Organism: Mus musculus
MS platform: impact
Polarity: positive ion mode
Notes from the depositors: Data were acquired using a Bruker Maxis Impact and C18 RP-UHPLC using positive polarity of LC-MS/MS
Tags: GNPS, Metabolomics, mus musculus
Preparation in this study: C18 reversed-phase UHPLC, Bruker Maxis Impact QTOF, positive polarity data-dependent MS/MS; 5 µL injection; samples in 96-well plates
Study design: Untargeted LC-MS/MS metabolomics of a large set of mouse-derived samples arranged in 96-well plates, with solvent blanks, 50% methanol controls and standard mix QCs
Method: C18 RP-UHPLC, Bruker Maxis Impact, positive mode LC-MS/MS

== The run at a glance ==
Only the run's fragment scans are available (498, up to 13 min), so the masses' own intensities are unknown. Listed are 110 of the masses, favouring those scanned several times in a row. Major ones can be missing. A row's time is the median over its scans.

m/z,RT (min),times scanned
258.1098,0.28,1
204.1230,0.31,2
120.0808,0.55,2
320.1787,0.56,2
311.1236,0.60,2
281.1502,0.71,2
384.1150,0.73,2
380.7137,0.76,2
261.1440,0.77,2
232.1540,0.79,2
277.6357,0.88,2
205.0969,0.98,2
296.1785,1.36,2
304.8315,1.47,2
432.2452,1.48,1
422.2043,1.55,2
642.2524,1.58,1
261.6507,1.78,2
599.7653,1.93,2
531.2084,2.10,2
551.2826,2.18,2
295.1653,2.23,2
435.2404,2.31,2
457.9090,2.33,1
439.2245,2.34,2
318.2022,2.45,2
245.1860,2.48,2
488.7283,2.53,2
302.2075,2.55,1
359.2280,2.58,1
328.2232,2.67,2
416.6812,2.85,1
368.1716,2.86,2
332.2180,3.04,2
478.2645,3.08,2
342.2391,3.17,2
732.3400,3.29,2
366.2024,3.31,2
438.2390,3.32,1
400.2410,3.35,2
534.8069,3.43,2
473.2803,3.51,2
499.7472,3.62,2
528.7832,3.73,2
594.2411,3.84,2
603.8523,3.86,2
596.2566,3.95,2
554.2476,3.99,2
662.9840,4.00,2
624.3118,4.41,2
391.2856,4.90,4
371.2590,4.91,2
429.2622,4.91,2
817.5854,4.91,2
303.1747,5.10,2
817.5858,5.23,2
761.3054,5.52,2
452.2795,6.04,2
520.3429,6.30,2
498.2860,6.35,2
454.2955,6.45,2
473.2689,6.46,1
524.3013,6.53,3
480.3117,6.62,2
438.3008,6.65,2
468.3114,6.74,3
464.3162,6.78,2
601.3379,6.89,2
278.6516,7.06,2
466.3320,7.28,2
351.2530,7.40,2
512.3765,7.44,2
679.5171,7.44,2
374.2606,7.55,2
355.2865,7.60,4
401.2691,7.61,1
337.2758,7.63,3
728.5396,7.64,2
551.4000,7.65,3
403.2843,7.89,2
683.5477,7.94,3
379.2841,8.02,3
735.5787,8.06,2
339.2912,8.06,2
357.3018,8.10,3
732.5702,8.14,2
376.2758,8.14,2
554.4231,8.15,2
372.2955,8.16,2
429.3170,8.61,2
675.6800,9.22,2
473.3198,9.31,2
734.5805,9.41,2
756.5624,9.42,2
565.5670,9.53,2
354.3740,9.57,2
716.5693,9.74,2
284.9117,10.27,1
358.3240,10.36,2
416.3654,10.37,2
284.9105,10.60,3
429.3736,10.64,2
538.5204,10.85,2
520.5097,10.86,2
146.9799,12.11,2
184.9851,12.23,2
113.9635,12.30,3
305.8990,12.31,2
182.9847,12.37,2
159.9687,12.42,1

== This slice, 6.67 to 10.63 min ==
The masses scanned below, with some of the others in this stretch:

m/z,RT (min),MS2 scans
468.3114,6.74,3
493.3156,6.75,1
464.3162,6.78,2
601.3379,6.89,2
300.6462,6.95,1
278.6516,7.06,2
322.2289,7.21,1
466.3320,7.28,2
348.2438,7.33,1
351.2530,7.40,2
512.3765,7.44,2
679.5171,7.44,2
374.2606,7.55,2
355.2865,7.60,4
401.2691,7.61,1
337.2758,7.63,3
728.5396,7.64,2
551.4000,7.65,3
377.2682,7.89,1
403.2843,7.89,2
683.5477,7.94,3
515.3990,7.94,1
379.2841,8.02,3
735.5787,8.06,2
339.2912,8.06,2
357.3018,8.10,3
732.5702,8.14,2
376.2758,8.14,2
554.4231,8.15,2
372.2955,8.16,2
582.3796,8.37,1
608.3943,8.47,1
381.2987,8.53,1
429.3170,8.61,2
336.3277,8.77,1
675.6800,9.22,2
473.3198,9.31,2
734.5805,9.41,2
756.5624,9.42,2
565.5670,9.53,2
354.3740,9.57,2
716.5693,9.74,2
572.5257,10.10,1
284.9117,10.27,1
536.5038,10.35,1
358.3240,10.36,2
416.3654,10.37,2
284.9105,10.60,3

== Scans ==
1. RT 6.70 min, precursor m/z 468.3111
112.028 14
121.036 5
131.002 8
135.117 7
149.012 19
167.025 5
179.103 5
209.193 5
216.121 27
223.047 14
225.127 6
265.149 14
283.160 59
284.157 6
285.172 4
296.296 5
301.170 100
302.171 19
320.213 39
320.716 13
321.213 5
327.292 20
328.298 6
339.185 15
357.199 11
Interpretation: Composition C22H47NO7P+; not identified further. This scan alone may not settle the call.

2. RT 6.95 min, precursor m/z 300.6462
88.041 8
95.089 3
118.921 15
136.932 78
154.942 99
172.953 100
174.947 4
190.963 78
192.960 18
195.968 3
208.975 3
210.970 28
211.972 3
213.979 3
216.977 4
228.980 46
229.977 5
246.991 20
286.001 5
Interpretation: Likely inorganic or metal-containing ion.

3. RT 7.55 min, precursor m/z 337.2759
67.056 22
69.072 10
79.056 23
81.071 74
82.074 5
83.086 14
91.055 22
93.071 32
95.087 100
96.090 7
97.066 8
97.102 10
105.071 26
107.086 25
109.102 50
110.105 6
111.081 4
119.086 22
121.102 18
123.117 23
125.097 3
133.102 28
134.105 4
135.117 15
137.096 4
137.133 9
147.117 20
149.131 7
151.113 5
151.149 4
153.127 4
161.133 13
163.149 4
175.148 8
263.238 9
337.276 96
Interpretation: A weak lead: MG 18:2, C21H38O4, [M+H-H2O]+.
Annotated peaks:
- 67.056 = C5H7+
- 69.072 = C5H9+
- 79.056 = C6H7+
- 81.071 = C6H9+
- 83.086 = C6H11+
- 91.055 = C7H7+
- 93.071 = C7H9+
- 95.087 = C7H11+
- 97.066 = C6H9O+
- 97.102 = C7H13+
- 105.071 = C8H9+
- 107.086 = C8H11+
- 109.102 = C8H13+
- 119.086 = C9H11+
- 121.102 = C9H13+
- 123.117 = C9H15+
- 133.102 = C10H13+
- 135.117 = C10H15+
- 137.133 = C10H17+
- 147.117 = C11H15+
- 149.131 = C11H17+
- 151.113 = C10H15O+
- 151.149 = C11H19+
- 161.133 = C12H17+
- 163.149 = C12H19+
- 175.148 = C13H19+
- 263.238 = C18H31O+ (C3H6O2 lost)
- 337.276 = C21H37O3+ (precursor)

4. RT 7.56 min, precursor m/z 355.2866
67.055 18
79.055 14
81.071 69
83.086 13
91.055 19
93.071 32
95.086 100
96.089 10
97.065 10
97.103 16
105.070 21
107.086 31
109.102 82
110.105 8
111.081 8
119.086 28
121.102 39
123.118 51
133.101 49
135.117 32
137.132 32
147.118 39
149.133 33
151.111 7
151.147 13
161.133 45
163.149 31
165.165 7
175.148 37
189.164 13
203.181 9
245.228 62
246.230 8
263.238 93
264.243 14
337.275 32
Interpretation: Elutes with scan 3, and the two masses fit one molecule, C21H38O4, as [M+H-H2O]+ there and [M+H]+ here. That would make the ion C21H39O4+.
Annotated peaks:
- 67.055 = C5H7+
- 79.055 = C6H7+
- 81.071 = C6H9+
- 83.086 = C6H11+
- 91.055 = C7H7+
- 93.071 = C7H9+
- 95.086 = C7H11+
- 97.065 = C6H9O+
- 97.103 = C7H13+
- 105.070 = C8H9+
- 107.086 = C8H11+
- 109.102 = C8H13+
- 111.081 = C7H11O+
- 119.086 = C9H11+
- 121.102 = C9H13+
- 123.118 = C9H15+
- 133.101 = C10H13+
- 135.117 = C10H15+
- 137.132 = C10H17+
- 147.118 = C11H15+
- 149.133 = C11H17+
- 151.111 = C10H15O+
- 161.133 = C12H17+
- 163.149 = C12H19+
- 165.165 = C12H21+
- 175.148 = C13H19+
- 189.164 = C14H21+
- 245.228 = C18H29+
- 263.238 = C18H31O+ (C3H8O3 lost)
- 337.275 = C21H37O3+ (H2O lost)

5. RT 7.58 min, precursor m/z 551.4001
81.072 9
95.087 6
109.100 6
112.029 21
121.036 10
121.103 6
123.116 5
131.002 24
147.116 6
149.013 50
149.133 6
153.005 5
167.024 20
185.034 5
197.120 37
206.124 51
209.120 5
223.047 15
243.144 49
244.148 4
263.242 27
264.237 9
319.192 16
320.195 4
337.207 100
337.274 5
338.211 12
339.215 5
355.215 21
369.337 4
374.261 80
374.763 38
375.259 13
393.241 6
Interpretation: Low-mass fragments fit 121.103 C9H13+, 95.087 C7H11+, 81.072 C6H9+.

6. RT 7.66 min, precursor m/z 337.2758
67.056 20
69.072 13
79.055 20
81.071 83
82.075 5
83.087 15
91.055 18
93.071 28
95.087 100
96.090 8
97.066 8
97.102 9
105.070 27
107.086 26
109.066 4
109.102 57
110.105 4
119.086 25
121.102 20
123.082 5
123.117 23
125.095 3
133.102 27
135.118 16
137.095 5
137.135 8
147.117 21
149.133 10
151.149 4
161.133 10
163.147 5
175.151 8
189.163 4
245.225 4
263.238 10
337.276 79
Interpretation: A weak lead: MG 18:2, C21H38O4, [M+H-H2O]+.
Annotated peaks:
- 67.056 = C5H7+
- 69.072 = C5H9+
- 79.055 = C6H7+
- 81.071 = C6H9+
- 83.087 = C6H11+
- 91.055 = C7H7+
- 93.071 = C7H9+
- 95.087 = C7H11+
- 97.066 = C6H9O+
- 97.102 = C7H13+
- 105.070 = C8H9+
- 107.086 = C8H11+
- 109.102 = C8H13+
- 119.086 = C9H11+
- 121.102 = C9H13+
- 123.082 = C8H11O+
- 123.117 = C9H15+
- 133.102 = C10H13+
- 135.118 = C10H15+
- 137.095 = C9H13O+
- 137.135 = C10H17+
- 147.117 = C11H15+
- 149.133 = C11H17+
- 151.149 = C11H19+
- 161.133 = C12H17+
- 163.147 = C12H19+
- 175.151 = C13H19+
- 263.238 = C18H31O+ (C3H6O2 lost)
- 337.276 = C21H37O3+ (precursor)

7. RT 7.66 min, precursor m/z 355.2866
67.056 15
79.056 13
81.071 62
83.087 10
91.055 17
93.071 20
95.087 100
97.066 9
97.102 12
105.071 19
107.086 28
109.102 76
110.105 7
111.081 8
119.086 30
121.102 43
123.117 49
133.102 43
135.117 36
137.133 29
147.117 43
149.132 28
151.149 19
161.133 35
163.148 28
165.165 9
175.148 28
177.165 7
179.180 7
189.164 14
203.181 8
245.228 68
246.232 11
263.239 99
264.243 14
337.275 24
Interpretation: Comes out with scan 3, and the two masses fit one molecule, C21H38O4, as [M+H-H2O]+ there and [M+H]+ here. That would make the ion C21H39O4+.
Annotated peaks:
- 67.056 = C5H7+
- 79.056 = C6H7+
- 81.071 = C6H9+
- 83.087 = C6H11+
- 91.055 = C7H7+
- 93.071 = C7H9+
- 95.087 = C7H11+
- 97.066 = C6H9O+
- 97.102 = C7H13+
- 105.071 = C8H9+
- 107.086 = C8H11+
- 109.102 = C8H13+
- 111.081 = C7H11O+
- 119.086 = C9H11+
- 121.102 = C9H13+
- 123.117 = C9H15+
- 133.102 = C10H13+
- 135.117 = C10H15+
- 137.133 = C10H17+
- 147.117 = C11H15+
- 149.132 = C11H17+
- 151.149 = C11H19+
- 161.133 = C12H17+
- 163.148 = C12H19+
- 165.165 = C12H21+
- 175.148 = C13H19+
- 177.165 = C13H21+
- 179.180 = C13H23+
- 189.164 = C14H21+
- 245.228 = C18H29+
- 263.239 = C18H31O+ (C3H8O3 lost)
- 337.275 = C21H37O3+ (H2O lost)

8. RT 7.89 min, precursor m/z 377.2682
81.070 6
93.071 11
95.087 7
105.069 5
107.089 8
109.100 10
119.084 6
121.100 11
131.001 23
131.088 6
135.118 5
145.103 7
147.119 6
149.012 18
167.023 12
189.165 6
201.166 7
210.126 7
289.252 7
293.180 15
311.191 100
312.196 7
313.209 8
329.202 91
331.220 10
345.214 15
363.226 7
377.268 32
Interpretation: Low-mass fragments fit 95.087 C7H11+, 93.071 C7H9+.

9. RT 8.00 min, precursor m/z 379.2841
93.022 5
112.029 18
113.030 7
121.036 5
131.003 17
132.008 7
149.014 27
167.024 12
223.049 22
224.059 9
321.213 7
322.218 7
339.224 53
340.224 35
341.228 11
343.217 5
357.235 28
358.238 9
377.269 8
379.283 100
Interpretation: Composition C21H40NaO4+; not identified further. This ion alone may not settle the call. Some main peaks are unassigned, so the spectrum may be mixed.

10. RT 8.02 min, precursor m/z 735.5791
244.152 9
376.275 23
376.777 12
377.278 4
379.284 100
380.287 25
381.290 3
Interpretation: Ion formula probably C42H80NaO8+. This scan alone may not settle the call.

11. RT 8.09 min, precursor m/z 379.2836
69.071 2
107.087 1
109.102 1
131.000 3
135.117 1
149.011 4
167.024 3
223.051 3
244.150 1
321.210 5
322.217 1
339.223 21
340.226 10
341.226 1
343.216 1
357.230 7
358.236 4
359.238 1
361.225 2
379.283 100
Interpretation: Composition C21H40NaO4+; not identified further. This ion alone may not settle the call.

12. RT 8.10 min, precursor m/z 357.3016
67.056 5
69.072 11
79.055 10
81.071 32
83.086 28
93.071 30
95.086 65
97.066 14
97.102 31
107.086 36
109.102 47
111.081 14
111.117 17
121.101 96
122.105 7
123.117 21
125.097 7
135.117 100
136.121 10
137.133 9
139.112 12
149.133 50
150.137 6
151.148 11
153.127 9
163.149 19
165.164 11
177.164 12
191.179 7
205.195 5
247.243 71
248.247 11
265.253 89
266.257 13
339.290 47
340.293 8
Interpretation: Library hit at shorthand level: MG 18:1 | C21H40O4 | [M+H]+. Compound class: monoacylglycerol.
Annotated peaks:
- 81.071 = C6H9+
- 83.086 = C6H11+
- 93.071 = C7H9+
- 95.086 = C7H11+
- 97.066 = C6H9O+
- 97.102 = C7H13+
- 107.086 = C8H11+
- 109.102 = C8H13+
- 111.081 = C7H11O+
- 111.117 = C8H15+
- 121.101 = C9H13+
- 123.117 = C9H15+
- 125.097 = C8H13O+
- 135.117 = C10H15+
- 137.133 = C10H17+
- 139.112 = C9H15O+
- 149.133 = C11H17+
- 151.148 = C11H19+
- 153.127 = C10H17O+
- 163.149 = C12H19+
- 165.164 = C12H21+
- 177.164 = C13H21+
- 191.179 = C14H23+
- 247.243 = C18H31+
- 265.253 = C18H33O+ (C3H8O3 lost)
- 339.290 = C21H39O3+ (H2O lost)

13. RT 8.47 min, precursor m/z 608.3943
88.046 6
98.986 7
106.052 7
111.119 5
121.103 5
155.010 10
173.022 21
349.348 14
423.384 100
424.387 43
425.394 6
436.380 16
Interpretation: A weak lead: LPS 24:1, C30H58NO9P, [M+H]+.
Annotated peaks:
- 111.119 = C8H15+
- 121.103 = C9H13+
- 155.010 = C3H8O5P+
- 349.348 = C24H45O+
- 423.384 = C27H51O3+
- 436.380 = C27H50NO3+

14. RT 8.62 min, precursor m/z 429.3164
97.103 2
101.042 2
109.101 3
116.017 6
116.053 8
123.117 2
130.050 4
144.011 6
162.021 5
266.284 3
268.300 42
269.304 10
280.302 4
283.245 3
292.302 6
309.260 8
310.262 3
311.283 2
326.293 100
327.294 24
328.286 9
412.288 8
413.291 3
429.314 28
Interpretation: C23H45N2O3S+; most likely C23H44N2O3S as [M+H]+. No structure assigned. Class: Carboxylic acids and derivatives.
Annotated peaks:
- 116.017 = C4H6NOS+
- 116.053 = C5H10NS+
- 144.011 = C5H6NO2S+
- 162.021 = C5H8NO3S+
- 268.300 = C18H38N+
- 280.302 = C19H38N+
- 292.302 = C20H38N+
- 309.260 = C20H37S+
- 328.286 = C19H38NO3+
- 412.288 = C23H42NO3S+ (NH3 lost)
- 429.314 = C23H45N2O3S+ (precursor)
Candidates for C23H44N2O3S [M+H]+, with the chance of each:
- 10% CCCCCCCCCCCCCCCCCC1NC(C(=O)NCC(=O)O)CS1 (in silico)
- 7% CCCCCCCCC=CCCCCCCCCNC(CS)C(=O)NCC(=O)O (in silico)
- 83% none of these

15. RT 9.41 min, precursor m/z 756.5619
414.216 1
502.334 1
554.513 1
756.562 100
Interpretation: Ion formula probably C40H79NNaO10+.
Annotated peaks:
- 554.513 = C34H68NO4+
- 756.562 = C40H79NNaO10+ (precursor)

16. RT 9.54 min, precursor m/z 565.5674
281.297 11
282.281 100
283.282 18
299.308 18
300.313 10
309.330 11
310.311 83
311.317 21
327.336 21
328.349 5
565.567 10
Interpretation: [M+H]+ of C36H72N2O2; probably N-[2-(hexadecanoylamino)ethyl]octadecanamide, CCCCCCCCCCCCCCCCCC(=O)NCCNC(=O)CCCCCCCCCCCCCCC or a near isomer. Class: Fatty Acyls.
Annotated peaks:
- 281.297 = C18H37N2+
- 282.281 = C18H36NO+
- 299.308 = C18H39N2O+
- 309.330 = C20H41N2+
- 310.311 = C20H40NO+
- 327.336 = C20H43N2O+
- 565.567 = C36H73N2O2+ (precursor)

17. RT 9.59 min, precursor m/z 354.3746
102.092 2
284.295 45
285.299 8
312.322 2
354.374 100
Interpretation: C23H48NO+; most likely C23H47NO as [M+H]+. No structure assigned. Class: Fatty Acyls.
Annotated peaks:
- 102.092 = C5H12NO+
- 284.295 = C18H38NO+ (C5H10 lost)
- 354.374 = C23H48NO+ (precursor)

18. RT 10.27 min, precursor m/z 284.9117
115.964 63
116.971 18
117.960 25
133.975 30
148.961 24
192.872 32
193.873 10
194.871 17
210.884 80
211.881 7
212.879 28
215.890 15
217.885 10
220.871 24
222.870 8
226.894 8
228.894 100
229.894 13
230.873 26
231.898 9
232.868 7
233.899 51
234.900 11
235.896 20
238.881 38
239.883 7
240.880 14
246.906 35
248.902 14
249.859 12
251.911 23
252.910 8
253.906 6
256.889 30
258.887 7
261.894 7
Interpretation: Likely inorganic or metal-containing ion.

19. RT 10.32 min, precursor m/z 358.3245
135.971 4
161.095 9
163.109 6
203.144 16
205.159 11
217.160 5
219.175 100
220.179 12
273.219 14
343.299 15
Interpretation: Candidate ion formulas, none certain: C23H40N3+ 0.36.

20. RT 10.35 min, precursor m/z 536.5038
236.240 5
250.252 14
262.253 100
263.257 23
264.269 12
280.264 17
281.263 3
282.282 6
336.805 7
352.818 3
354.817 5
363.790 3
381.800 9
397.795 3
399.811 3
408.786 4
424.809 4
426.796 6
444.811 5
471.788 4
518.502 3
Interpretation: A weak lead: Cer 34:2;O2, C34H65NO3, [M+H]+.
Annotated peaks:
- 236.240 = C16H30N+
- 250.252 = C17H32N+
- 262.253 = C18H32N+
- 264.269 = C18H34N+
- 280.264 = C18H34NO+
- 282.282 = C18H36NO+

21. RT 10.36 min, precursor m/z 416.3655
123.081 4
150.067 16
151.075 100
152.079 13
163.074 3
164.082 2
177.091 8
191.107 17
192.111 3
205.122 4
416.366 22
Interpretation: Candidate ion formulas, none certain: C26H46N3O+ 0.18.

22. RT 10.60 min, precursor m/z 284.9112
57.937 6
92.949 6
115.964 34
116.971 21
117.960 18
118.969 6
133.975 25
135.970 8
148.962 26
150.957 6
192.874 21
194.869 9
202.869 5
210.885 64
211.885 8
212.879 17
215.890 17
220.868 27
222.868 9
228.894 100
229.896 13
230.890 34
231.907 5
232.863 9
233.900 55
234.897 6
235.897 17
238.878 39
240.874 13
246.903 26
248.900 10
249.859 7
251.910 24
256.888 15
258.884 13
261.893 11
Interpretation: Likely inorganic or metal-containing ion.

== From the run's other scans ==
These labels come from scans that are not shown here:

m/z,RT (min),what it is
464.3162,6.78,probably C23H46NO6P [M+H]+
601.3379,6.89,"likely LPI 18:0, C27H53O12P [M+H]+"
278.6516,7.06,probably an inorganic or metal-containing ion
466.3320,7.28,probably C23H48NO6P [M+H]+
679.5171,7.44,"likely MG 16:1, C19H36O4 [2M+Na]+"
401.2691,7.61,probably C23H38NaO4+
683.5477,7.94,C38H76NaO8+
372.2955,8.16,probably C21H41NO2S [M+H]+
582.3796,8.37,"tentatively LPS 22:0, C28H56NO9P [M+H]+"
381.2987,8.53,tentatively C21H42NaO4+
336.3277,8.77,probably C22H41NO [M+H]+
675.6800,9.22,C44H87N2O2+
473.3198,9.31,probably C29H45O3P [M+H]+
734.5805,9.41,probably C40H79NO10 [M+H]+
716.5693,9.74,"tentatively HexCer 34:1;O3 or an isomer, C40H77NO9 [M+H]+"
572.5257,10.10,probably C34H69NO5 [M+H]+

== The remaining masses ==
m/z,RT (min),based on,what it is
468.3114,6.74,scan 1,probably C22H47NO7P+
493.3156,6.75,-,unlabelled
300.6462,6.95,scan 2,probably an inorganic or metal-containing ion
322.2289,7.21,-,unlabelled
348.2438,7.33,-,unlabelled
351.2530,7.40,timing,probably [M+Na]+ of the molecule that gives 679.5171 (likely MG 16:1)
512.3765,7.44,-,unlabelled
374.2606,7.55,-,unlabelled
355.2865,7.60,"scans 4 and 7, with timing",probably [M+H]+ of the molecule that gives 337.2758 (tentatively MG 18:2)
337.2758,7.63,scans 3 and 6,"tentatively MG 18:2, C21H38O4 [M+H-H2O]+"
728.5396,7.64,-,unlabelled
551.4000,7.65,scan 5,unlabelled
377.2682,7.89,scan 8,unlabelled
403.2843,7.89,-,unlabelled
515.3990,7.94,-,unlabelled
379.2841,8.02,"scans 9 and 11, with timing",probably [M+Na]+ of the molecule that gives 357.3018 (putatively MG 18:1)
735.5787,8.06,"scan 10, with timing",probably [2M+Na]+ of the molecule that gives 357.3018 (putatively MG 18:1)
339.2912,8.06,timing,probably [M+H-H2O]+ of the molecule that gives 357.3018 (putatively MG 18:1)
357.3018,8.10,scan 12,"putatively MG 18:1, C21H40O4 [M+H]+"
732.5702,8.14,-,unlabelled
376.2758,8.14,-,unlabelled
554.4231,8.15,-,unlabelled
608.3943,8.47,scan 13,"tentatively LPS 24:1, C30H58NO9P [M+H]+"
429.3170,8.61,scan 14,probably C23H44N2O3S [M+H]+
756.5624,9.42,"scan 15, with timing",probably [M+Na]+ of the molecule that gives 734.5805 (C40H79NO10)
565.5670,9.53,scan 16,"likely N-[2-(hexadecanoylamino)ethyl]octadecanamide or an isomer, C36H72N2O2 [M+H]+, usually a lab contaminant"
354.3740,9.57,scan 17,probably C23H47NO [M+H]+
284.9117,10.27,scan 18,probably an inorganic or metal-containing ion
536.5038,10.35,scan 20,"tentatively Cer 34:2;O2, C34H65NO3 [M+H]+"
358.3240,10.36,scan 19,unlabelled
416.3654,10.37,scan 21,unlabelled
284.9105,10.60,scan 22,probably an inorganic or metal-containing ion

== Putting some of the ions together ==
- At 7.44 min, 2 masses probably come from one molecule, likely MG 16:1 (C19H36O4): 679.5171 [2M+Na]+ and 351.2530 [M+Na]+.
- At 7.63 min, 2 masses probably come from one molecule, tentatively MG 18:2 (C21H38O4): 337.2758 [M+H-H2O]+ and 355.2865 [M+H]+.
- At 8.10 min, 4 masses probably come from one molecule, putatively MG 18:1 (C21H40O4): 357.3018 [M+H]+, 379.2841 [M+Na]+, 339.2912 [M+H-H2O]+ and 735.5787 [2M+Na]+.
- At 9.41 min, 2 masses probably come from one molecule, C40H79NO10: 734.5805 [M+H]+ and 756.5624 [M+Na]+.